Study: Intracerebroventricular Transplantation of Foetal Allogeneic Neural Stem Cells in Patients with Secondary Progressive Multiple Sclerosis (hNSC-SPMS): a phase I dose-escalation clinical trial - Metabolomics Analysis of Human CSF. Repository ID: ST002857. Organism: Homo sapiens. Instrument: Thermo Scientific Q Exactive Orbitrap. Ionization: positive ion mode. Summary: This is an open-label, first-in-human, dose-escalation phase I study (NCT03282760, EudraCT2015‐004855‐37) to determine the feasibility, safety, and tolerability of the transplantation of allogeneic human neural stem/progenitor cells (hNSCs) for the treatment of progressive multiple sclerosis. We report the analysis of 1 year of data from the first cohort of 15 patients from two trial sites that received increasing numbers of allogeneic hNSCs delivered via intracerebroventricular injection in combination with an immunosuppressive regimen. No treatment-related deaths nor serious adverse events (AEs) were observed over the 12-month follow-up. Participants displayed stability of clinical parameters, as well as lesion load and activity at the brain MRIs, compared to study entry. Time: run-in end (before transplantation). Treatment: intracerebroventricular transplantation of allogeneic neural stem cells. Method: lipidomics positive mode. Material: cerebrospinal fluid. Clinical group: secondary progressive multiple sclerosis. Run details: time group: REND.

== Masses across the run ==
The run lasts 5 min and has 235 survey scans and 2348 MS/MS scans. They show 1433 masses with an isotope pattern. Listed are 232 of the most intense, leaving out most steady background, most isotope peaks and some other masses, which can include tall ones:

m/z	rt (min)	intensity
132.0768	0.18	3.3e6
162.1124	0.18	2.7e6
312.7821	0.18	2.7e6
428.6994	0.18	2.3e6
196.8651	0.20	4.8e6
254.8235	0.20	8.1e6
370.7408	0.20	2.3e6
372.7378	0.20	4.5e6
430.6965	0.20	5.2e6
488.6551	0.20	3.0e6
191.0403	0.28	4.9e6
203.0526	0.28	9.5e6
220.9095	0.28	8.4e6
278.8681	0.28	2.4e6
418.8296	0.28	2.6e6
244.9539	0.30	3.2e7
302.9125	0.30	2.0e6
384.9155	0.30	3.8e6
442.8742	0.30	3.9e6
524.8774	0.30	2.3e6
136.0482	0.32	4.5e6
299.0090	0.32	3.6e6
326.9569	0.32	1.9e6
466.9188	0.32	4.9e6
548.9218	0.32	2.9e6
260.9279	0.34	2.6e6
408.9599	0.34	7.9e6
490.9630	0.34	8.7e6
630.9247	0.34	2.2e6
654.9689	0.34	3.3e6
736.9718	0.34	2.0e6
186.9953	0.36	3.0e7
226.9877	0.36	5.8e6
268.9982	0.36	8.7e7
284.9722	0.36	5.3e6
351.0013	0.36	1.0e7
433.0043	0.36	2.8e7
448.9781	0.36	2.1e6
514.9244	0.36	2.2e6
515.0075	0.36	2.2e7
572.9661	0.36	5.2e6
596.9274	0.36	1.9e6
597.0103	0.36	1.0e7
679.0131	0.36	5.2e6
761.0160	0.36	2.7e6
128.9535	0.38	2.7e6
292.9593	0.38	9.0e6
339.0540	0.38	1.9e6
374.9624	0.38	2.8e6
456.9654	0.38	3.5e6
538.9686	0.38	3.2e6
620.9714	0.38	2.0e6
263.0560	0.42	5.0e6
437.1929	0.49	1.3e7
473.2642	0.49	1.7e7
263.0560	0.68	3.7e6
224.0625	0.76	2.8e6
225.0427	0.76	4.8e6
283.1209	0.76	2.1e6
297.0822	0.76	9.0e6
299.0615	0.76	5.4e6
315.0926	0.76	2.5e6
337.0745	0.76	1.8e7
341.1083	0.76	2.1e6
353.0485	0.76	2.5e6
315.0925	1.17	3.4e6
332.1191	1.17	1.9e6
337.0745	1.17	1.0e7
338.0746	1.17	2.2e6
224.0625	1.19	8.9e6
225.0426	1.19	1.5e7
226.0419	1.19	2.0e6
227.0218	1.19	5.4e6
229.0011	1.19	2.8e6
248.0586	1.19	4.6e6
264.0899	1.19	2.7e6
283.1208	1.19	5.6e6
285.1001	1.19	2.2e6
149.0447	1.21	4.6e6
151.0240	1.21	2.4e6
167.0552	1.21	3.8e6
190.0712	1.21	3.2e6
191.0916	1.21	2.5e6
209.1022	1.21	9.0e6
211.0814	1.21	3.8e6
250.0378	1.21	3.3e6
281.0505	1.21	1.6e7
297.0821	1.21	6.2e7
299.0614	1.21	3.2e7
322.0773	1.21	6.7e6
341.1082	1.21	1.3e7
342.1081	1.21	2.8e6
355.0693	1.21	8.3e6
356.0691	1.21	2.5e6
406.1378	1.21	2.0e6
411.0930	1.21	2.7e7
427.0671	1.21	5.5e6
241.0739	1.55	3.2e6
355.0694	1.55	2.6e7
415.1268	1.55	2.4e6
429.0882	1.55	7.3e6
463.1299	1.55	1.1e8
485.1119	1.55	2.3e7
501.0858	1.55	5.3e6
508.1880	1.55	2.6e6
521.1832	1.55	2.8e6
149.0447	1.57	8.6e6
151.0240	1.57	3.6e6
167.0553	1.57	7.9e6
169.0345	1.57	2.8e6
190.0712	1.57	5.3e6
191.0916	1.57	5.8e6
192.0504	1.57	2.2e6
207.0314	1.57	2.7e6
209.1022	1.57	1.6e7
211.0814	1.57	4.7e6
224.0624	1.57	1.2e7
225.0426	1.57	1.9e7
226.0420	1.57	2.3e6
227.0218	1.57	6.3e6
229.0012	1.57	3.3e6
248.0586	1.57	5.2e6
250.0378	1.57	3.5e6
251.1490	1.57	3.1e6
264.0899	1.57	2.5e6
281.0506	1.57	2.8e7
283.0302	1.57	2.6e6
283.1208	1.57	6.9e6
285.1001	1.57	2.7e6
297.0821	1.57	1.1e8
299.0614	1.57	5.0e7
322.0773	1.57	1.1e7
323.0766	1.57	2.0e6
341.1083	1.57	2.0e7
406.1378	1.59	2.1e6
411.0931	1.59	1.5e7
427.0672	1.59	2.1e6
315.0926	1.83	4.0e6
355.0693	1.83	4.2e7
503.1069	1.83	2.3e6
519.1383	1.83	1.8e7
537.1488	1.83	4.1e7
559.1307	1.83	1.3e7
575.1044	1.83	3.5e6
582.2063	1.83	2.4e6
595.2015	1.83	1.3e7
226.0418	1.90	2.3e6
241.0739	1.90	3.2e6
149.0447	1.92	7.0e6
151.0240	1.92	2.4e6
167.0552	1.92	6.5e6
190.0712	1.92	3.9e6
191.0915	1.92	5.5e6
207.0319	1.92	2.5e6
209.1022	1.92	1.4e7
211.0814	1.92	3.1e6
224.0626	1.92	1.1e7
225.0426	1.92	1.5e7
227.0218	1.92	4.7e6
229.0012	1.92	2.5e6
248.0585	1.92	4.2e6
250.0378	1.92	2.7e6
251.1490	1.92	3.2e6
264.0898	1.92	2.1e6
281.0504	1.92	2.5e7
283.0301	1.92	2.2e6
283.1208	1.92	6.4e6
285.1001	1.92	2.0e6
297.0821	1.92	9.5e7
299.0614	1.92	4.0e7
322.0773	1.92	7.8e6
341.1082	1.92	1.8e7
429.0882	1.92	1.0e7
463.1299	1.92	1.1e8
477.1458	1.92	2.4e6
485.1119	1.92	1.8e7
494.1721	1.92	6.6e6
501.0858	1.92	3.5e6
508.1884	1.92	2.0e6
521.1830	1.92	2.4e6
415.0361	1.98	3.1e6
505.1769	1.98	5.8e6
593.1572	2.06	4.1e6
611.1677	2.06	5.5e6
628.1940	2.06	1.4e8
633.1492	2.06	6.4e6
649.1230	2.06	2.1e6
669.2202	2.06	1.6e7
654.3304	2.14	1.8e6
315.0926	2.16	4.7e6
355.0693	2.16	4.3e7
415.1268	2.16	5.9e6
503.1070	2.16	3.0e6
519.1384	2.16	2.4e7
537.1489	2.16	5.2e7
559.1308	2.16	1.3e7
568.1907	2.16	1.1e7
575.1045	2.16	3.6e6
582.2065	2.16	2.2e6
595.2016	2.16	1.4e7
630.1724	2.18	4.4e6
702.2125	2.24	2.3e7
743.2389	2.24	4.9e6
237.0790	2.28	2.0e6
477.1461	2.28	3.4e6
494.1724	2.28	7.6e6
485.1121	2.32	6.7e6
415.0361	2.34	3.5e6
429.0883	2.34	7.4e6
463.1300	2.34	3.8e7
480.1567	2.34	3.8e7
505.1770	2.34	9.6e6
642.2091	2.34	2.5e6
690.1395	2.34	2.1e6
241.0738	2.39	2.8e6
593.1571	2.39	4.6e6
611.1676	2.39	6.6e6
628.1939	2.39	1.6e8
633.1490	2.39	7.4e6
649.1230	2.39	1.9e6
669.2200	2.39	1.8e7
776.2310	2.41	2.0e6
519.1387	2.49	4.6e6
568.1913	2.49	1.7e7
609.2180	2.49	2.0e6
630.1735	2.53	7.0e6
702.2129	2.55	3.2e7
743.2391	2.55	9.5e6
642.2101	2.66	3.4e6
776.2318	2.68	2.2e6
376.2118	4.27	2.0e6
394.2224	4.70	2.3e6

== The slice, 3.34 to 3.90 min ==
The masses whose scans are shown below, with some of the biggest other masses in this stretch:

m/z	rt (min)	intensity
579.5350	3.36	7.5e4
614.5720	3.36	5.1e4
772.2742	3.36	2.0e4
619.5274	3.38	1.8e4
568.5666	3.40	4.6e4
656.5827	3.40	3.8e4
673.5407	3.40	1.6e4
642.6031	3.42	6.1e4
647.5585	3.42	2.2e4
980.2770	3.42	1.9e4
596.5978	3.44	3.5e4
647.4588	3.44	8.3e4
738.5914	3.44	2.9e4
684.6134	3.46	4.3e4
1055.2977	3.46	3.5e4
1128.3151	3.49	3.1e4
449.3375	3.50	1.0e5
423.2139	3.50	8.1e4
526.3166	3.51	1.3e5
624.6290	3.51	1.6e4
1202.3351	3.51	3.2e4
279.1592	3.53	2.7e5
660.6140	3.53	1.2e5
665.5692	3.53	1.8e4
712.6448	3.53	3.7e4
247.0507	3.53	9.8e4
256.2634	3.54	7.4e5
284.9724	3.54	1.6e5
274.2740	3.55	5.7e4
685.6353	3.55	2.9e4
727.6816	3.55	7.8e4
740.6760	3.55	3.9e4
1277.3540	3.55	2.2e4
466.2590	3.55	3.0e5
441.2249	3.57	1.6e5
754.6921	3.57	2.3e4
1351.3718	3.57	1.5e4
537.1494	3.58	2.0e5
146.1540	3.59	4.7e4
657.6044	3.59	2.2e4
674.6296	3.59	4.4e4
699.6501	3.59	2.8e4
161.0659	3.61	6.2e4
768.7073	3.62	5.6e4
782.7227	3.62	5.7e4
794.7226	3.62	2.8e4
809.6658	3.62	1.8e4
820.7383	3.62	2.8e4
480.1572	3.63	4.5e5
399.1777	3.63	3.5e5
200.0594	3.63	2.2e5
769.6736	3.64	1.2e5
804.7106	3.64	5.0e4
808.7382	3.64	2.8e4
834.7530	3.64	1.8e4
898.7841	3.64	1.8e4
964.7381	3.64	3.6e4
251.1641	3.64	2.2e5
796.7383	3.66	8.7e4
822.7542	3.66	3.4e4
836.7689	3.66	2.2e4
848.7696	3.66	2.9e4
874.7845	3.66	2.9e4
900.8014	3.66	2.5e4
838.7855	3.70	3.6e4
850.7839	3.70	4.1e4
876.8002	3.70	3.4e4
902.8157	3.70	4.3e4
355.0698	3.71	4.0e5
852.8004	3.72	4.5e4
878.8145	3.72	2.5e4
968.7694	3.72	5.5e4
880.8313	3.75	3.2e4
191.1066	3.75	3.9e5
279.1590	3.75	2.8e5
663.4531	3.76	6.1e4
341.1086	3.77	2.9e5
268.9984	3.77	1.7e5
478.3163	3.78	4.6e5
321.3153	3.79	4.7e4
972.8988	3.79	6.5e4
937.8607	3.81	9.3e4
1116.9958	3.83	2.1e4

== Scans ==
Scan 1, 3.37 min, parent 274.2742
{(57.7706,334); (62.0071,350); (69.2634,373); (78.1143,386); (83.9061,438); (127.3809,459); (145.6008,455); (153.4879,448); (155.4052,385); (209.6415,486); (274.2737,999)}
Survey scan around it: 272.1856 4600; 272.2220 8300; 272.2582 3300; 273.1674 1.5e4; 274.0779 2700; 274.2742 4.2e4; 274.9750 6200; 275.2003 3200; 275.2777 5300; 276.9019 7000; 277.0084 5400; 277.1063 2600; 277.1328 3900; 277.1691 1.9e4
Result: Tentative composition C16H36NO2+. This scan alone may not settle the call. Some main peaks are unassigned, so the spectrum may be mixed.

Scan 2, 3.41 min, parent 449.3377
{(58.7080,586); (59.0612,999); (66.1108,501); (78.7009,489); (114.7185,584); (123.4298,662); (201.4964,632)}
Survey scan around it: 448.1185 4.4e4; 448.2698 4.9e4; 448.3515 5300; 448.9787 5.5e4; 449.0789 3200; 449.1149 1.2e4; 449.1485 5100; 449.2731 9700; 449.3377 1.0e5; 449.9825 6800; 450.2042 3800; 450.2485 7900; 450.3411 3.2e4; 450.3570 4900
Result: Tentative composition C26H45N2O4+. This scan alone may not settle the call. Some main peaks are unassigned, so the spectrum may be mixed.

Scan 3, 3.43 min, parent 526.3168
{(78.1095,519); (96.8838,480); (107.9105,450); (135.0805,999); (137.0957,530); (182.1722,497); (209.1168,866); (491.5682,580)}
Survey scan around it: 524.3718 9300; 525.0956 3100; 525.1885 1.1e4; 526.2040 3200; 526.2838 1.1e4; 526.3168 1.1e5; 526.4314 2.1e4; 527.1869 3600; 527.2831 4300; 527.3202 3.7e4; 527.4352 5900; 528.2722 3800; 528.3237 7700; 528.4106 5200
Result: Ion formula C31H44NO6+; adduct and structure open. This scan alone may not settle the call. Some main peaks are unassigned, so the spectrum may be mixed.

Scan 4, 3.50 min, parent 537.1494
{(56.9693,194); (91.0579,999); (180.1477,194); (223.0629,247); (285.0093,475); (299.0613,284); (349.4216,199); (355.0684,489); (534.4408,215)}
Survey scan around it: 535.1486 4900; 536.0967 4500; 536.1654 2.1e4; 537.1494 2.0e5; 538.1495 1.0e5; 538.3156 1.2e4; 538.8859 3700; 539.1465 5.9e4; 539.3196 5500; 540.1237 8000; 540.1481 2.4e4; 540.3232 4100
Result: Likely siloxane background ion.

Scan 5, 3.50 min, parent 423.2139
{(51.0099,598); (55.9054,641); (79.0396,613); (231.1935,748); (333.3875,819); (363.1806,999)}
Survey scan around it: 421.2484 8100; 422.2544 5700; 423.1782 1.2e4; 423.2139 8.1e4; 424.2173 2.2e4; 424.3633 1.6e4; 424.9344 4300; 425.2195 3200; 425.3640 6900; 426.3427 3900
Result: Ion formula C24H32NaO5+; adduct and structure open. This ion alone may not settle the call. Some main peaks are unassigned, so the spectrum may be mixed.

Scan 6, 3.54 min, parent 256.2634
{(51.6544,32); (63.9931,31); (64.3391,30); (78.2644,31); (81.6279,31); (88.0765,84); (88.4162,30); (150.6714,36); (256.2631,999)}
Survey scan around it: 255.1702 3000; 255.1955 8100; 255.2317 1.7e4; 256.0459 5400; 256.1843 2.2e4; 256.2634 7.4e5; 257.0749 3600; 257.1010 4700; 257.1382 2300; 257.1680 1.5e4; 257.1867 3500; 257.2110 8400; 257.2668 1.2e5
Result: Ion formula C16H34NO+; adduct and structure open. This scan alone may not settle the call.

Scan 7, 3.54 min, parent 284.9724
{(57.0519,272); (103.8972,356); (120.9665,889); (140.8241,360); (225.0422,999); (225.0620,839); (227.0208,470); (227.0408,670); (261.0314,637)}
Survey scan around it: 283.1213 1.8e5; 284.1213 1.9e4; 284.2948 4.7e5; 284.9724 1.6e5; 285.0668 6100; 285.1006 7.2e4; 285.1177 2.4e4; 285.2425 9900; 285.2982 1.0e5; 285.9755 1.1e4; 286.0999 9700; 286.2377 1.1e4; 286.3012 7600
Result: Likely siloxane background ion. The spectrum may be mixed.

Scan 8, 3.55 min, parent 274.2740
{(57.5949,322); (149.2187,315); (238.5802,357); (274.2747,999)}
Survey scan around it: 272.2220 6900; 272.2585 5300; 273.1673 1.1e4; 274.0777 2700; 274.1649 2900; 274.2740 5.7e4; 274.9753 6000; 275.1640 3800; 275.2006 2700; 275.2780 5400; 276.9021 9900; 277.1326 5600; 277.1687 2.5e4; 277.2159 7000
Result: Tentative composition C16H36NO2+. This scan alone may not settle the call.

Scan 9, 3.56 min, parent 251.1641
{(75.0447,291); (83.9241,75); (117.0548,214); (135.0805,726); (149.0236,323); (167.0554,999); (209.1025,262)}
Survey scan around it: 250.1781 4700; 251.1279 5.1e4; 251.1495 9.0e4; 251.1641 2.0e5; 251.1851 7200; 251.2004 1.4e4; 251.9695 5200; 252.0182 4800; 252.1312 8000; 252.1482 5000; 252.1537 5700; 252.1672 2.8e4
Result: Tentative composition C15H23O3+. Some main peaks are unassigned, so the spectrum may be mixed.

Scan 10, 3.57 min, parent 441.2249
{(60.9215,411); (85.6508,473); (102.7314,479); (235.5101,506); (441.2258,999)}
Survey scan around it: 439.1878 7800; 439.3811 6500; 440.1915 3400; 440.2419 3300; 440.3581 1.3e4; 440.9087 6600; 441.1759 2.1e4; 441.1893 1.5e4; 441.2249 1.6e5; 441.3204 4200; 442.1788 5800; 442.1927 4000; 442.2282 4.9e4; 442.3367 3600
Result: Tentative composition C24H34NaO6+. This ion alone may not settle the call. Some main peaks are unassigned, so the spectrum may be mixed.

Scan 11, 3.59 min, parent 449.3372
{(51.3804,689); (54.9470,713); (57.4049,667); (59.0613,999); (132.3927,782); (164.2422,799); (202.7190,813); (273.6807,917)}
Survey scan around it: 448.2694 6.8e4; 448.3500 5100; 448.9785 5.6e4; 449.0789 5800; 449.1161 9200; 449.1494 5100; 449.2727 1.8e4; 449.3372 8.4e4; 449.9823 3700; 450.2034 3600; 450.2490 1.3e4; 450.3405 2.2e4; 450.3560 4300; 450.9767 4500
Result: Tentative composition C26H45N2O4+. This scan alone may not settle the call. Some main peaks are unassigned, so the spectrum may be mixed. The spectrum may be mixed.

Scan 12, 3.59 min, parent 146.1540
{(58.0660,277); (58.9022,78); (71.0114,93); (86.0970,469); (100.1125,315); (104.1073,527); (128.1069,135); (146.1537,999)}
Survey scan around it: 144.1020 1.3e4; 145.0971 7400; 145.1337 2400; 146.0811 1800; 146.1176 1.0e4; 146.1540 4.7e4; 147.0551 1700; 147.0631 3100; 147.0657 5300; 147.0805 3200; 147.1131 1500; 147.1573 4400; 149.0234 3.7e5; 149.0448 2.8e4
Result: Likely formula C8H19NO ([M+H]+, ion C8H20NO+). Likely class: Organonitrogen compounds.
Peaks: 58.0660 C3H8N+ loss of C5H12O; 86.0970 C5H12N+ loss of C3H8O; 100.1125 C6H14N+ loss of C2H6O; 104.1073 C5H14NO+ loss of C3H6; 146.1537 C8H20NO+ precursor
Ranked candidates for C8H19NO [M+H]+: N-ethyl-N-propylpropan-1-amine oxide, CCC[N+]([O-])(CC)CCC (0.31); CCCC[N+](C)([O-])CCC (in silico) (0.06); something else (0.63)

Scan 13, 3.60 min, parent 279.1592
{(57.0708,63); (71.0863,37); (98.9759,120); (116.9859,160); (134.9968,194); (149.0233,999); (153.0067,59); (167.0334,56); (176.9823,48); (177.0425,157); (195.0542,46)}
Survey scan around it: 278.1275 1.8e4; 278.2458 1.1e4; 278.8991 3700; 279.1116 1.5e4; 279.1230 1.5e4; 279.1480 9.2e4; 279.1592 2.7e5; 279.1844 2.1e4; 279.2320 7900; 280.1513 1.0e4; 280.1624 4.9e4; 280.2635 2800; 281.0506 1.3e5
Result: [M+H]+ of C16H22O4; best candidate, uncertain: MEHP, CCCCC(CC)COC(=O)c1ccccc1C(=O)O. Likely class: Benzene and substituted derivatives.
Peaks: 57.0708 C4H9+; 149.0233 C8H5O3+ loss of C8H18O
Ranked candidates for C16H22O4 [M+H]+: MEHP, CCCCC(CC)COC(=O)c1ccccc1C(=O)O (0.55); Dibutyl phthalate, CCCCOC(=O)c1ccccc1C(=O)OCCCC (0.08); Octyl hydrogen phthalate, CCCCCCCCOC(=O)c1ccccc1C(=O)O (0.06); Diisobutyl phthalate, CC(C)COC(=O)c1ccccc1C(=O)OCC(C)C (0.04); something else (0.27)

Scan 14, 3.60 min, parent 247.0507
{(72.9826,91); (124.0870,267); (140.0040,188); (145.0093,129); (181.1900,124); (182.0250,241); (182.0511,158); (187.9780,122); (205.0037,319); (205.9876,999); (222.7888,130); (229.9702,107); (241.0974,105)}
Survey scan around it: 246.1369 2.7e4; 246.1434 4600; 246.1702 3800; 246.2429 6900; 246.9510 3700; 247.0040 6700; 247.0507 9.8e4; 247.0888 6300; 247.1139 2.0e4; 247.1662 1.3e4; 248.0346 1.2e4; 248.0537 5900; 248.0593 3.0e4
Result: Likely inorganic or metal-containing ion. This scan alone may not settle the call.

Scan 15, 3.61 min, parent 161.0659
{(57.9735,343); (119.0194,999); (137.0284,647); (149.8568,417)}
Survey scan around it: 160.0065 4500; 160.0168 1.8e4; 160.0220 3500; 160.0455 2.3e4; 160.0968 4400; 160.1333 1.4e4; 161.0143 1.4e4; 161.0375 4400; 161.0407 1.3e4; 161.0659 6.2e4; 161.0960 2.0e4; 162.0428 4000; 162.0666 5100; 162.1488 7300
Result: Likely magnesium adduct ion: MgC5H13O4+. This scan alone may not settle the call.

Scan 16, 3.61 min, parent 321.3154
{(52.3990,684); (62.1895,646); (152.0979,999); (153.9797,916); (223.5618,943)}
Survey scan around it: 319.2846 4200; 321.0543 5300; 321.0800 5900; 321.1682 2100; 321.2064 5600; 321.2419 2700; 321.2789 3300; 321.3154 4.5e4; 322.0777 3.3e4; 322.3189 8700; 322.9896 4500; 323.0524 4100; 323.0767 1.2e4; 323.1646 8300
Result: Ion formula C22H41O+; adduct and structure open. This ion alone may not settle the call. Some main peaks are unassigned, so the spectrum may be mixed.

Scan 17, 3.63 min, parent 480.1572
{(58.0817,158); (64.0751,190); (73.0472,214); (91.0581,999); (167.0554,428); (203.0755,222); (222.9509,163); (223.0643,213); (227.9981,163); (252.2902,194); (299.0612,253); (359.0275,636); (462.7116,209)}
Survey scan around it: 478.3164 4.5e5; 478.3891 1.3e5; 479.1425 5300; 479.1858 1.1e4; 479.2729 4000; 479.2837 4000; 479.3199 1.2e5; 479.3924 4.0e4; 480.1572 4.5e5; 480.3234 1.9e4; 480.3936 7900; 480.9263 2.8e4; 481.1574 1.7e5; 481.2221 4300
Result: Likely siloxane background ion.

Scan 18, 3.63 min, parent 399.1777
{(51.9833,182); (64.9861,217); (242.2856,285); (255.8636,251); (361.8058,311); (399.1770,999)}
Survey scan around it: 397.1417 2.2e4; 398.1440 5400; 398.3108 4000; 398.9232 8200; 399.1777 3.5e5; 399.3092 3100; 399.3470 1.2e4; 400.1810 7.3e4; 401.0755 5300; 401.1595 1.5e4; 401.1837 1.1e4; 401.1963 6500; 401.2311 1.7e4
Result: Tentative composition C21H28NaO6+. This ion alone may not settle the call.

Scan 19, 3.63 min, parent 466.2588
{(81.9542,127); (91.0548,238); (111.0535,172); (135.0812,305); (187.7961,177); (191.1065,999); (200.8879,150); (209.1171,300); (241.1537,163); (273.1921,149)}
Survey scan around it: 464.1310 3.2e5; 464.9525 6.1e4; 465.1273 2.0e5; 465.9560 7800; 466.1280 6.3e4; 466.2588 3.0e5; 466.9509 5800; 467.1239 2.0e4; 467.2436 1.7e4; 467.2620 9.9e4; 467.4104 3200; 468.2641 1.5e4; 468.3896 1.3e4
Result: Likely formula C28H32O5 ([M+NH4]+, ion C28H36NO5+). Likely class: Benzene and substituted derivatives.
Peaks: 91.0548 C7H7+; 135.0812 C9H11O+; 191.1065 C12H15O2+; 209.1171 C12H17O3+
Ranked candidates for C28H32O5 [M+NH4]+: CC(C)(c1ccc(OCC(O)COCc2ccccc2)cc1)c1ccc(OCC2CO2)cc1 (in silico) (0.19); something else (0.81)

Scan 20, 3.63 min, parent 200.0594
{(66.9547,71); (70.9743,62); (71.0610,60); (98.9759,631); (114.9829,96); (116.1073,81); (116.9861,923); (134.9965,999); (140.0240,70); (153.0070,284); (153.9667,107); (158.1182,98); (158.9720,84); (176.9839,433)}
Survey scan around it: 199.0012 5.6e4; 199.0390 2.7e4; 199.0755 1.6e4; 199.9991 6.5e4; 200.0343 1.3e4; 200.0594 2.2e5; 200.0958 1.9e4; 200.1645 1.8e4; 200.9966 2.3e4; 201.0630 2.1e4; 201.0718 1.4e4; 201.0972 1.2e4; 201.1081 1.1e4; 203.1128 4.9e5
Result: Likely calcium adduct ion: CaC8H13N2Na+.

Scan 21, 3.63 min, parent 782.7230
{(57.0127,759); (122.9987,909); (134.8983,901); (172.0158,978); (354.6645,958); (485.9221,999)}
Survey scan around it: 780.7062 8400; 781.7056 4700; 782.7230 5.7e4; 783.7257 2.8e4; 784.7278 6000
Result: Tentative composition C48H96NO6+. This scan alone may not settle the call. Some main peaks are unassigned, so the spectrum may be mixed.

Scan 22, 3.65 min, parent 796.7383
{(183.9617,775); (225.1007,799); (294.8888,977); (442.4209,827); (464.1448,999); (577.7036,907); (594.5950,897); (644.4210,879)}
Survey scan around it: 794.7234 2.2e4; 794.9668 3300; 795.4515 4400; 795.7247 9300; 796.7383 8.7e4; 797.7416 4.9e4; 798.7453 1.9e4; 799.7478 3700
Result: Tentative composition C49H98NO6+. Some main peaks are unassigned, so the spectrum may be mixed.

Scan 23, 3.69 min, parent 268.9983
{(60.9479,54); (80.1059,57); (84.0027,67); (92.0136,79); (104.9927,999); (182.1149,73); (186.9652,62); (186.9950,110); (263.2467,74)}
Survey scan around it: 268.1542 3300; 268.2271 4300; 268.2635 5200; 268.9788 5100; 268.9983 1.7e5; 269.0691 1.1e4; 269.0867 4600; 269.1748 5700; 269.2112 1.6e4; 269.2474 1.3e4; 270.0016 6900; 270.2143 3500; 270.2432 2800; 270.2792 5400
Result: Likely salt cluster ion: C6H9O6Na4+. This scan alone may not settle the call.

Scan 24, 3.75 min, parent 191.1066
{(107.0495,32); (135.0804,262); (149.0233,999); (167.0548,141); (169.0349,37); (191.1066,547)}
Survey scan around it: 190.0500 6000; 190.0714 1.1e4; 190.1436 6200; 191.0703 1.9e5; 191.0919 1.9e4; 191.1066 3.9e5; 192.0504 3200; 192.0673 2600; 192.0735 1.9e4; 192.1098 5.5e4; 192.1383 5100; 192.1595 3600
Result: Ion formula C12H15O2+; adduct and structure open. This ion alone may not settle the call. Some main peaks are unassigned, so the spectrum may be mixed.

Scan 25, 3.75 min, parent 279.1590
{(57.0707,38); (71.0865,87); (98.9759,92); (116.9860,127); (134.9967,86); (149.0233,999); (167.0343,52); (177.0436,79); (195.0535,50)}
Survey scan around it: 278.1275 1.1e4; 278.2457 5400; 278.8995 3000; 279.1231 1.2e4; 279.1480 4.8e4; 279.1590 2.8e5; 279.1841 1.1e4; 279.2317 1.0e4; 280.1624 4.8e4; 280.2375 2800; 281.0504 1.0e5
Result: [M+H]+ of C16H22O4; best candidate, uncertain: MEHP, CCCCC(CC)COC(=O)c1ccccc1C(=O)O. Likely class: Benzene and substituted derivatives.
Peaks: 71.0865 C5H11+; 149.0233 C8H5O3+ loss of C8H18O; 167.0343 C8H7O4+ loss of C8H16
Ranked candidates for C16H22O4 [M+H]+: MEHP, CCCCC(CC)COC(=O)c1ccccc1C(=O)O (0.55); Dibutyl phthalate, CCCCOC(=O)c1ccccc1C(=O)OCCCC (0.08); Octyl hydrogen phthalate, CCCCCCCCOC(=O)c1ccccc1C(=O)O (0.06); Diisobutyl phthalate, CC(C)COC(=O)c1ccccc1C(=O)OCC(C)C (0.04); something else (0.27)

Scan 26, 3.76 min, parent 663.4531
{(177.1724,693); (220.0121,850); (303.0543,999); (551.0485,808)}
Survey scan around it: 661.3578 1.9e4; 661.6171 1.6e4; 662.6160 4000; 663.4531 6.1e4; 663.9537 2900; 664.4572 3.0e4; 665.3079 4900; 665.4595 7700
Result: Tentative composition C42H64O4P+. This scan alone may not settle the call. Some main peaks are unassigned, so the spectrum may be mixed.

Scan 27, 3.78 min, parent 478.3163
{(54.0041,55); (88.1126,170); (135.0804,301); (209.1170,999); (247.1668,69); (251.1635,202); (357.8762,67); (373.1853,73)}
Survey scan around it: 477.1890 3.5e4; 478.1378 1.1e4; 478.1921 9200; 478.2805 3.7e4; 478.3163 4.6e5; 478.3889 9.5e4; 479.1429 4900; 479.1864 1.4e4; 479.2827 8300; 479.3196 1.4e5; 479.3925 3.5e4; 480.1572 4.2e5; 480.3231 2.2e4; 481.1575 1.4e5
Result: Tentatively CC(C)OCC(O)COc1ccc(C(C)(C)c2ccc(OCC(O)COC(C)C)cc2)cc1 or a related isomer (C27H40O6, [M+NH4]+). Likely class: Benzene and substituted derivatives.
Peaks: 135.0804 C9H11O+; 209.1170 C12H17O3+
Ranked candidates for C27H40O6 [M+NH4]+: CC(C)OCC(O)COc1ccc(C(C)(C)c2ccc(OCC(O)COC(C)C)cc2)cc1 (0.41); something else (0.59)

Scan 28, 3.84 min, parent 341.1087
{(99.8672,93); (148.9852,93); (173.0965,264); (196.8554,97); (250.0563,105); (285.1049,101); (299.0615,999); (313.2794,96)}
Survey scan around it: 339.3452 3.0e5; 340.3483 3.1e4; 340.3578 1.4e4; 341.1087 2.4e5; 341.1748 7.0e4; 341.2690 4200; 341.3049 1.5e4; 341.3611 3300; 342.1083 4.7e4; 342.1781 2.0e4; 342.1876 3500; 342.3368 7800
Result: Likely siloxane background ion.

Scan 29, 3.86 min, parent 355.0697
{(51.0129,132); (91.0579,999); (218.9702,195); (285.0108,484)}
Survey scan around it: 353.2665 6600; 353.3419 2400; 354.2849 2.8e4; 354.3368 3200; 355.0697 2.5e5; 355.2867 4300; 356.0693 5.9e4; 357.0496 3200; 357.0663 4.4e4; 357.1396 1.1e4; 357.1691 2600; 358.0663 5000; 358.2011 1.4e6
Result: Likely siloxane background ion. This scan alone may not settle the call.

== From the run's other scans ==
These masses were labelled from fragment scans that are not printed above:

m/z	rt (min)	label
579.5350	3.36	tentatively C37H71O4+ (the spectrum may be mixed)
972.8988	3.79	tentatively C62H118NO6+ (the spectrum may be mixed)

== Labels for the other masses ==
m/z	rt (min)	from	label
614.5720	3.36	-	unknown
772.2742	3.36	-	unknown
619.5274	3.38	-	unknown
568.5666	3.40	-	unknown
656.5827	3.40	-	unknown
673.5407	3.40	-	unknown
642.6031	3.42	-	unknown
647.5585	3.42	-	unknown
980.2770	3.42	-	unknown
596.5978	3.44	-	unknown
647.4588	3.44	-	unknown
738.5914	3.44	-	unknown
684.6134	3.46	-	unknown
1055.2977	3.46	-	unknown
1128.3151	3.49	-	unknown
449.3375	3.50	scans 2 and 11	tentatively C26H45N2O4+ (the spectrum may be mixed)
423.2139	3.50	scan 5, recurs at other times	probably C24H32NaO5+ (the spectrum may be mixed) (perhaps background, or a peak's tail)
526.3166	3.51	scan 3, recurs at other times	probably C31H44NO6+ (the spectrum may be mixed) (perhaps background, or a peak's tail)
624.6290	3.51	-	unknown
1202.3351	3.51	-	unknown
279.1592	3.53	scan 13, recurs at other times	tentatively MEHP, C16H22O4 [M+H]+, usually a lab contaminant (perhaps background, or a peak's tail)
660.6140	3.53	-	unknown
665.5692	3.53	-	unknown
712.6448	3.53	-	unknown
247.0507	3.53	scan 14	probably an inorganic or metal-containing ion
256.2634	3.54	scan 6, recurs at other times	probably C16H34NO+ (perhaps background, or a peak's tail)
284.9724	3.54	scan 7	probably a siloxane background ion
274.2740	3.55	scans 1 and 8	tentatively C16H36NO2+ (the spectrum may be mixed)
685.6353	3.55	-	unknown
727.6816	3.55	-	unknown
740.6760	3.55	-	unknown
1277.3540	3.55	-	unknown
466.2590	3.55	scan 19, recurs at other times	probably C28H32O5 [M+NH4]+ (perhaps background, or a peak's tail)
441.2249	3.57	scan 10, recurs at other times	tentatively C24H34NaO6+ (the spectrum may be mixed) (perhaps background, or a peak's tail)
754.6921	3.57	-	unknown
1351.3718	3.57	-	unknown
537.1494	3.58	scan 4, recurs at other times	probably a siloxane background ion (perhaps background, or a peak's tail)
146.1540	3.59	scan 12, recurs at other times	probably C8H19NO [M+H]+ (perhaps background, or a peak's tail)
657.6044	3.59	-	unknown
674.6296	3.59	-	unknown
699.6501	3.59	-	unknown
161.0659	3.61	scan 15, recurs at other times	probably a magnesium adduct ion (perhaps background, or a peak's tail)
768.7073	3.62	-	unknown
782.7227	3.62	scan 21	tentatively C48H96NO6+ (the spectrum may be mixed)
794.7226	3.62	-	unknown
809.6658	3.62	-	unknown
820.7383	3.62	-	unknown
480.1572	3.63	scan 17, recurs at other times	probably a siloxane background ion (perhaps background, or a peak's tail)
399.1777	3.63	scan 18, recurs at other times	tentatively C21H28NaO6+ (perhaps background, or a peak's tail)
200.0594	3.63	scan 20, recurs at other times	probably a calcium adduct ion (perhaps background, or a peak's tail)
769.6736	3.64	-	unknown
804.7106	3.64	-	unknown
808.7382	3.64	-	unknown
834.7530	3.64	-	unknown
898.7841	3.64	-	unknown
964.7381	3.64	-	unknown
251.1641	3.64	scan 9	tentatively C15H23O3+ (the spectrum may be mixed)
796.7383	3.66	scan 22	tentatively C49H98NO6+ (the spectrum may be mixed)
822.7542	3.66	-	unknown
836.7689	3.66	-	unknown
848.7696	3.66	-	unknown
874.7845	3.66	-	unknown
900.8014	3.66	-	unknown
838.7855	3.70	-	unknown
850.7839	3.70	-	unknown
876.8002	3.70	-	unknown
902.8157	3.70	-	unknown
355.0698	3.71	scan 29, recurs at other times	probably a siloxane background ion (perhaps background, or a peak's tail)
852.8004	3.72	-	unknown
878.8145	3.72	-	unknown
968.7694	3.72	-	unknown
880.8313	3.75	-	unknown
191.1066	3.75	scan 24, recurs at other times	probably C12H15O2+ (the spectrum may be mixed) (perhaps background, or a peak's tail)
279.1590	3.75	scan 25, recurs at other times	tentatively MEHP, C16H22O4 [M+H]+, usually a lab contaminant (perhaps background, or a peak's tail)
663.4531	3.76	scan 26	tentatively C42H64O4P+ (the spectrum may be mixed)
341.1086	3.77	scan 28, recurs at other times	probably a siloxane background ion (perhaps background, or a peak's tail)
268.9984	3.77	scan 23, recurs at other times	probably a salt cluster ion (perhaps background, or a peak's tail)
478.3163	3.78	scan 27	tentatively CC(C)OCC(O)COc1ccc(C(C)(C)c2ccc(OCC(O)COC(C)C)cc2)cc1 or an isomer, C27H40O6 [M+NH4]+, usually a lab contaminant
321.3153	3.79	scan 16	probably C22H41O+ (the spectrum may be mixed)
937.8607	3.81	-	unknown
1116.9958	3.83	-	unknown